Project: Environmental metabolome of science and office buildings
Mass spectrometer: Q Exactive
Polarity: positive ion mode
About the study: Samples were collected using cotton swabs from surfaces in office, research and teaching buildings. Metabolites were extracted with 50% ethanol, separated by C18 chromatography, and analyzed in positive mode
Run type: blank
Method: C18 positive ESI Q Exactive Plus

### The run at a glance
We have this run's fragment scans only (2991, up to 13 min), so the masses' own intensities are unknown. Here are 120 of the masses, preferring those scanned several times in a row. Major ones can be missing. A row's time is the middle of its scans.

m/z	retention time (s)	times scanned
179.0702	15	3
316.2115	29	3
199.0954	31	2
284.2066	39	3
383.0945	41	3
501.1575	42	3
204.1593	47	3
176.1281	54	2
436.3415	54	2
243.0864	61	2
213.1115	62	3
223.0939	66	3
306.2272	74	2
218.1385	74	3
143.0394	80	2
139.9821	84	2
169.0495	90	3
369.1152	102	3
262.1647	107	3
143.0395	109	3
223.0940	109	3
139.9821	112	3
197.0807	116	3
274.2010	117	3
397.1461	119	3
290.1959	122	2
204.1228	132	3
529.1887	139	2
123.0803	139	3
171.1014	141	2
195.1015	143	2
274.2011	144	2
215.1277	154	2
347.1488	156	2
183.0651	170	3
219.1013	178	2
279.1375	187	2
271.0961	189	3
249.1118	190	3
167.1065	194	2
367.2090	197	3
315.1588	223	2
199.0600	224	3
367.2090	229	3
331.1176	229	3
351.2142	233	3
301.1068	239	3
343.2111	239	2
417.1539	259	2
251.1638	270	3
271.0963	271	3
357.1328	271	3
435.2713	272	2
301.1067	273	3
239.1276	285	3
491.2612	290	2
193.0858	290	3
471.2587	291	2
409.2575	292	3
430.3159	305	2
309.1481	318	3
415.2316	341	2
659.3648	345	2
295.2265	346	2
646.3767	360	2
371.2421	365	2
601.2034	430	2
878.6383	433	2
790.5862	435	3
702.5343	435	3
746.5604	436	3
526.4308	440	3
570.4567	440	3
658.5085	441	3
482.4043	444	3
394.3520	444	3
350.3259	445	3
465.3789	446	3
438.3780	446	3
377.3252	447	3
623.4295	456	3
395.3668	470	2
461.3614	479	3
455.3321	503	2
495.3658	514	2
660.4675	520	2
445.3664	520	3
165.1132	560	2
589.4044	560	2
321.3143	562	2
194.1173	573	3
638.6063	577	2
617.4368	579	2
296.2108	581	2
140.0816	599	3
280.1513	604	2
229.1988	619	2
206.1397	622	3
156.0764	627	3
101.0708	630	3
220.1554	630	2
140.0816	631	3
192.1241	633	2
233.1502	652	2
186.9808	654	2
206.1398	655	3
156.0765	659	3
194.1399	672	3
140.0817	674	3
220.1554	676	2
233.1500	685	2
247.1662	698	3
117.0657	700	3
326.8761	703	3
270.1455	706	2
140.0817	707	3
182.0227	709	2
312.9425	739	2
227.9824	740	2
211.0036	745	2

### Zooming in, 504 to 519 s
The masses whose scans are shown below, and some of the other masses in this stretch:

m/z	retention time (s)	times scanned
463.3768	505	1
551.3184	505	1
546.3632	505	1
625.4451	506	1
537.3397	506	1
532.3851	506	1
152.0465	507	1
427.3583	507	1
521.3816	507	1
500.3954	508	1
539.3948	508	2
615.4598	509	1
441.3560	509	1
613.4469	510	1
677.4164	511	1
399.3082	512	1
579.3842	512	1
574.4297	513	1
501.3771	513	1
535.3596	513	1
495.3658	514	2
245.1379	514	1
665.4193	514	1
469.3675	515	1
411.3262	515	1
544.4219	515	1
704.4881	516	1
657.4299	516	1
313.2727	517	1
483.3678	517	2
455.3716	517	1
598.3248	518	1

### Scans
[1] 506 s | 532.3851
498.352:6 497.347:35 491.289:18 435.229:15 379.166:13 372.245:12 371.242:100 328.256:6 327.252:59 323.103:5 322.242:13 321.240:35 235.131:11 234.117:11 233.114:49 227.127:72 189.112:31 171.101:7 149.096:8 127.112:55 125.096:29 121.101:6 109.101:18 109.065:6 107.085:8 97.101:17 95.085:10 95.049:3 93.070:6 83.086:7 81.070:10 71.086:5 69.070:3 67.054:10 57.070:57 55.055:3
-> Losses from the precursor: H2O + NH3 to 497.347. Ion formula probably C28H54NO8+.

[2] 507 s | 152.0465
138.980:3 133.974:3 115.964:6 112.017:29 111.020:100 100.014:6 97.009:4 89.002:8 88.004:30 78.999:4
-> Formula candidates: C9H7NNa+ 0.08.

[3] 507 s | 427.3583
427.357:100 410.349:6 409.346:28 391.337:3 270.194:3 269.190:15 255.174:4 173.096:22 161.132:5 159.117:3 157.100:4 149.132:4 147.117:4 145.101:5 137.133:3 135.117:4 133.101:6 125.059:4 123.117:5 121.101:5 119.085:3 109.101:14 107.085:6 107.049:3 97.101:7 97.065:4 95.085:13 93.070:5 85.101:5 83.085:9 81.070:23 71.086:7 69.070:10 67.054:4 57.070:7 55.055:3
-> Losses from the precursor: 2 H2O to 391.337. Ion formula probably C29H47O2+. Confidence 0.88. Class: Steroids and steroid derivatives. This scan alone may not settle the call.

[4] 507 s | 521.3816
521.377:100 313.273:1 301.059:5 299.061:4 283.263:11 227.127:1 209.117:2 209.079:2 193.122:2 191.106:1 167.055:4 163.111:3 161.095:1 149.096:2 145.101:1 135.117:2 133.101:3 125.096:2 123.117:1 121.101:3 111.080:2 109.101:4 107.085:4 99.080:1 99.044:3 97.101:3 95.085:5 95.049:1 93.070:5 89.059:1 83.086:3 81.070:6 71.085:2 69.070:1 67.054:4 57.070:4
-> Small ions: 109.101 C8H13+, 107.085 C8H11+, 95.085 C7H11+, 93.070 C7H9+, 81.070 C6H9+. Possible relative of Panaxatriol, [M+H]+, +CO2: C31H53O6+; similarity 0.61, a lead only.

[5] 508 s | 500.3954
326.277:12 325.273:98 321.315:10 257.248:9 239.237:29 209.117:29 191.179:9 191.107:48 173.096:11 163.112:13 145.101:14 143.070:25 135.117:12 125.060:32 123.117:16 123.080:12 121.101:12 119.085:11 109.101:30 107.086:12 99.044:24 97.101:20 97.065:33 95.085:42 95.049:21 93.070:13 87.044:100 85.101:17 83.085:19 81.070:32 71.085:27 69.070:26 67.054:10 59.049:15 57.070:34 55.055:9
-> Ion formula probably C28H54NO6+. Confidence 0.59.

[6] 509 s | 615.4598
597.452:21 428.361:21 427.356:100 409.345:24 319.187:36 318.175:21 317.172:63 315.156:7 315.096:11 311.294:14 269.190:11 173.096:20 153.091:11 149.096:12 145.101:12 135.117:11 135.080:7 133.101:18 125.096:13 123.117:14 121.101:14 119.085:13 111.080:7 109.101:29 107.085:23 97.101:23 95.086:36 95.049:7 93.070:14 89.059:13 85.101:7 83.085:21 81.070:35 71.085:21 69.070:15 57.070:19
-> Fragment formulas: 427.356 C29H47O2+, 109.101 C8H13+, 95.086 C7H11+, 81.070 C6H9+. Ion formula probably C38H63O6+. Confidence 0.78.

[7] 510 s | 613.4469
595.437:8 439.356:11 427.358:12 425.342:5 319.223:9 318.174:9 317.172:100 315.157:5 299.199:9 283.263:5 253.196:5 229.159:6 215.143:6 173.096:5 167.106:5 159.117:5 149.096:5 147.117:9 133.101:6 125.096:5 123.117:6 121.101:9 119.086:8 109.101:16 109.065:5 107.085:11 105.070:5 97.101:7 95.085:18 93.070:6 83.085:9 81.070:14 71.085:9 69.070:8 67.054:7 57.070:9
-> Small ions: 109.101 C8H13+, 107.085 C8H11+, 95.085 C7H11+, 83.085 C6H11+, 81.070 C6H9+.

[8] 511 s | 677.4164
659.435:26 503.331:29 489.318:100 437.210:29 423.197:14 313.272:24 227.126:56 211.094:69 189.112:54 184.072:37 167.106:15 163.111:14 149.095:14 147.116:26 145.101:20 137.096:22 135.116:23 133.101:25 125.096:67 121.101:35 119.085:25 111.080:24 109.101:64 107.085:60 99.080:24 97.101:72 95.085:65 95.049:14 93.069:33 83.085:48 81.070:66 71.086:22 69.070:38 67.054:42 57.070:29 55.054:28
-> Small ions: 109.101 C8H13+, 107.085 C8H11+, 97.101 C7H13+, 95.085 C7H11+, 81.070 C6H9+.

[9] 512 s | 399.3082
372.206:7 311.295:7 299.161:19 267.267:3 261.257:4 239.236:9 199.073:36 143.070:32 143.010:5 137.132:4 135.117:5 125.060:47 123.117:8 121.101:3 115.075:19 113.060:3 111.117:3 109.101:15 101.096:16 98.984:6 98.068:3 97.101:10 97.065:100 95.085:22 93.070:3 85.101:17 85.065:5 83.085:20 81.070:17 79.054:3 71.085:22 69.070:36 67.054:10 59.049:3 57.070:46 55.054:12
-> Ion formula probably C23H43O5+. Confidence 0.74.

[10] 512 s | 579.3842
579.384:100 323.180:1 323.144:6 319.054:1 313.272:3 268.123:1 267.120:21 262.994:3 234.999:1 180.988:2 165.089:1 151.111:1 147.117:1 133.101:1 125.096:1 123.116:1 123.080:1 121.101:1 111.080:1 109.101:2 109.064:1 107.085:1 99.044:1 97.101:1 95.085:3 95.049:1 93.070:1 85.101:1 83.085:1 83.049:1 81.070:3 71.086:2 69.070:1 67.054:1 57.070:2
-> Ion formula probably C31H56NaO8+.

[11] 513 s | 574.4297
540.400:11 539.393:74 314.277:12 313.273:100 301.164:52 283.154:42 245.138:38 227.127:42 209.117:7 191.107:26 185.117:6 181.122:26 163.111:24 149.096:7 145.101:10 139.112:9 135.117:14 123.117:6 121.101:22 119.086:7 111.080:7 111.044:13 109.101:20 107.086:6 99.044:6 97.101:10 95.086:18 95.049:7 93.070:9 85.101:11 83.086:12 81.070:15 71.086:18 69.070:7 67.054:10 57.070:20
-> Losses from the precursor: H2O + NH3 to 539.393. Ion formula probably C31H60NO8+.

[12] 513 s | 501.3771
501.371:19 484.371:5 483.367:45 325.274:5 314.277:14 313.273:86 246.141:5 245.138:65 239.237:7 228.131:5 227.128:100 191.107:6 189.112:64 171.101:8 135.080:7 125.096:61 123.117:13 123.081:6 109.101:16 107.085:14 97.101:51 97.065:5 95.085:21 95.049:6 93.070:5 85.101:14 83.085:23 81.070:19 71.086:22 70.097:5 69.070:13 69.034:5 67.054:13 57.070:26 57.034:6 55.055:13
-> Losses from the precursor: H2O to 483.367. Ion formula probably C28H53O7+.

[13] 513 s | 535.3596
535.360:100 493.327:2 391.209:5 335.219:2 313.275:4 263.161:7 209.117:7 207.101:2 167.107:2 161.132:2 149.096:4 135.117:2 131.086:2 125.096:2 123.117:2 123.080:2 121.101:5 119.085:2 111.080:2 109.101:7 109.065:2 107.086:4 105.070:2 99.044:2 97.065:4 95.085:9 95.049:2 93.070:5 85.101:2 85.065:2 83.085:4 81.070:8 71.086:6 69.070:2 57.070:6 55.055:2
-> Small ions: 109.101 C8H13+, 95.085 C7H11+, 81.070 C6H9+, 71.086 C5H11+, 57.070 C4H9+. Formula candidates: C29H52NaO7+ 0.22.

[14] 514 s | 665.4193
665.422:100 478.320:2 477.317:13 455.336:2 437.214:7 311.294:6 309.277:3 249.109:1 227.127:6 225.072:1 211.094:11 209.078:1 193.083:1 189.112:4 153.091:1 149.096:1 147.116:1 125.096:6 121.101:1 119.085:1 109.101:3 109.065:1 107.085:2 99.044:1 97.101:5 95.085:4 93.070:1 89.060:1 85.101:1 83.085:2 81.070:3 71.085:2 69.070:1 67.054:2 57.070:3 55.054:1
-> Ion formula probably C35H62NaO10+.

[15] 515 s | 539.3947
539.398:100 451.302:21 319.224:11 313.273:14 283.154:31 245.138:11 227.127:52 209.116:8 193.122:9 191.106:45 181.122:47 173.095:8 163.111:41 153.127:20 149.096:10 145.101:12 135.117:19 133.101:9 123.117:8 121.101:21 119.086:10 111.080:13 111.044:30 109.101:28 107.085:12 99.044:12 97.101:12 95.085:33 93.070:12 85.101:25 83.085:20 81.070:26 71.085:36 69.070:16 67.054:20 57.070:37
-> Small ions: 163.111 C11H15O+, 111.044 C6H7O2+, 95.085 C7H11+, 71.085 C5H11+, 57.070 C4H9+. Formula candidates: C31H55O7+ 0.44.

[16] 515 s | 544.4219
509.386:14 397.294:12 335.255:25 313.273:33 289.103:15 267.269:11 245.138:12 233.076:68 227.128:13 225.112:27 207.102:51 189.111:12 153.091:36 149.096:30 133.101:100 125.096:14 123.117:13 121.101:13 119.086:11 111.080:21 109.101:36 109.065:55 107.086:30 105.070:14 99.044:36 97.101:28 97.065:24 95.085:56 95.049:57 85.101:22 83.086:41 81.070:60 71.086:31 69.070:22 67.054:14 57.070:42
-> Losses from the precursor: H2O + NH3 to 509.386. Ion formula probably C30H58NO7+.

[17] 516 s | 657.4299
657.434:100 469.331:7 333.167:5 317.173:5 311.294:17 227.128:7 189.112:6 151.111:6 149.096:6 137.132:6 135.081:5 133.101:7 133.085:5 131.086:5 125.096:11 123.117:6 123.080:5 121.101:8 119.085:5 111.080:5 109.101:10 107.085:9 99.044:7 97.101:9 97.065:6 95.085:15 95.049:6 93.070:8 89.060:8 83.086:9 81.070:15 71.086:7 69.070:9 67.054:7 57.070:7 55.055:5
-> Small ions: 109.101 C8H13+, 97.101 C7H13+, 95.085 C7H11+, 83.086 C6H11+, 81.070 C6H9+. Formula candidates: C34H61N2O10+ 0.09.

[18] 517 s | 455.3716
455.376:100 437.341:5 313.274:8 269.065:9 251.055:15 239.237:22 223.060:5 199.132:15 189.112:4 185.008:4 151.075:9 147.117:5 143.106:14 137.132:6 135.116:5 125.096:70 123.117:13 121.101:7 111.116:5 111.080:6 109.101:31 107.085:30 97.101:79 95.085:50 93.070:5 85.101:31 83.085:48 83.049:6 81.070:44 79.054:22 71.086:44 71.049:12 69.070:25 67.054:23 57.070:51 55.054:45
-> Formula candidates: C27H51O5+ 0.66. If right, neutral C27H50O5, [M+H]+. If C27H51O5+: assigned product ions: 97.101 C7H13+, 95.085 C7H11+, 83.085 C6H11+, 81.070 C6H9+, 57.070 C4H9+, 55.054 C4H7+.

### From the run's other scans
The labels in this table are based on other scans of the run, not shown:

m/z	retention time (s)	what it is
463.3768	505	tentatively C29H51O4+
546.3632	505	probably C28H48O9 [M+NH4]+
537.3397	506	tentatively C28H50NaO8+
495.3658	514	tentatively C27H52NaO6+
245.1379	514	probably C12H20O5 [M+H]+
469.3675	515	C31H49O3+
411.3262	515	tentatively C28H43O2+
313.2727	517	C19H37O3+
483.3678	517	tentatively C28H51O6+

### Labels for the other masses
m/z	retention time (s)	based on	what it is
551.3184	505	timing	probably [M+Na]+ of the molecule that gives 546.3632 (C28H48O9)
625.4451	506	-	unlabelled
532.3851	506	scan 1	tentatively C28H54NO8+
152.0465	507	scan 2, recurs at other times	unlabelled (perhaps background, or a peak's tail)
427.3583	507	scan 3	tentatively C29H47O2+
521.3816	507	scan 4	unlabelled
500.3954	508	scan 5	tentatively C28H54NO6+
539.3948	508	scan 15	unlabelled
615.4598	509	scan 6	tentatively C38H63O6+
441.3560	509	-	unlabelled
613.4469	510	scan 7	unlabelled
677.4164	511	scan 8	unlabelled
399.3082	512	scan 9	tentatively C23H43O5+
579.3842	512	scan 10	tentatively C31H56NaO8+
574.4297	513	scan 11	tentatively C31H60NO8+
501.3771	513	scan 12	tentatively C28H53O7+
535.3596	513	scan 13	unlabelled
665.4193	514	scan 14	tentatively C35H62NaO10+
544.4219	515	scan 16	tentatively C30H58NO7+
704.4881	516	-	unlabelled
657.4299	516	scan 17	unlabelled
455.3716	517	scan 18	unlabelled
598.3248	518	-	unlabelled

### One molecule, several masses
- At 505 s, 2 masses probably come from one molecule, C28H48O9: 546.3632 [M+NH4]+ and 551.3184 [M+Na]+.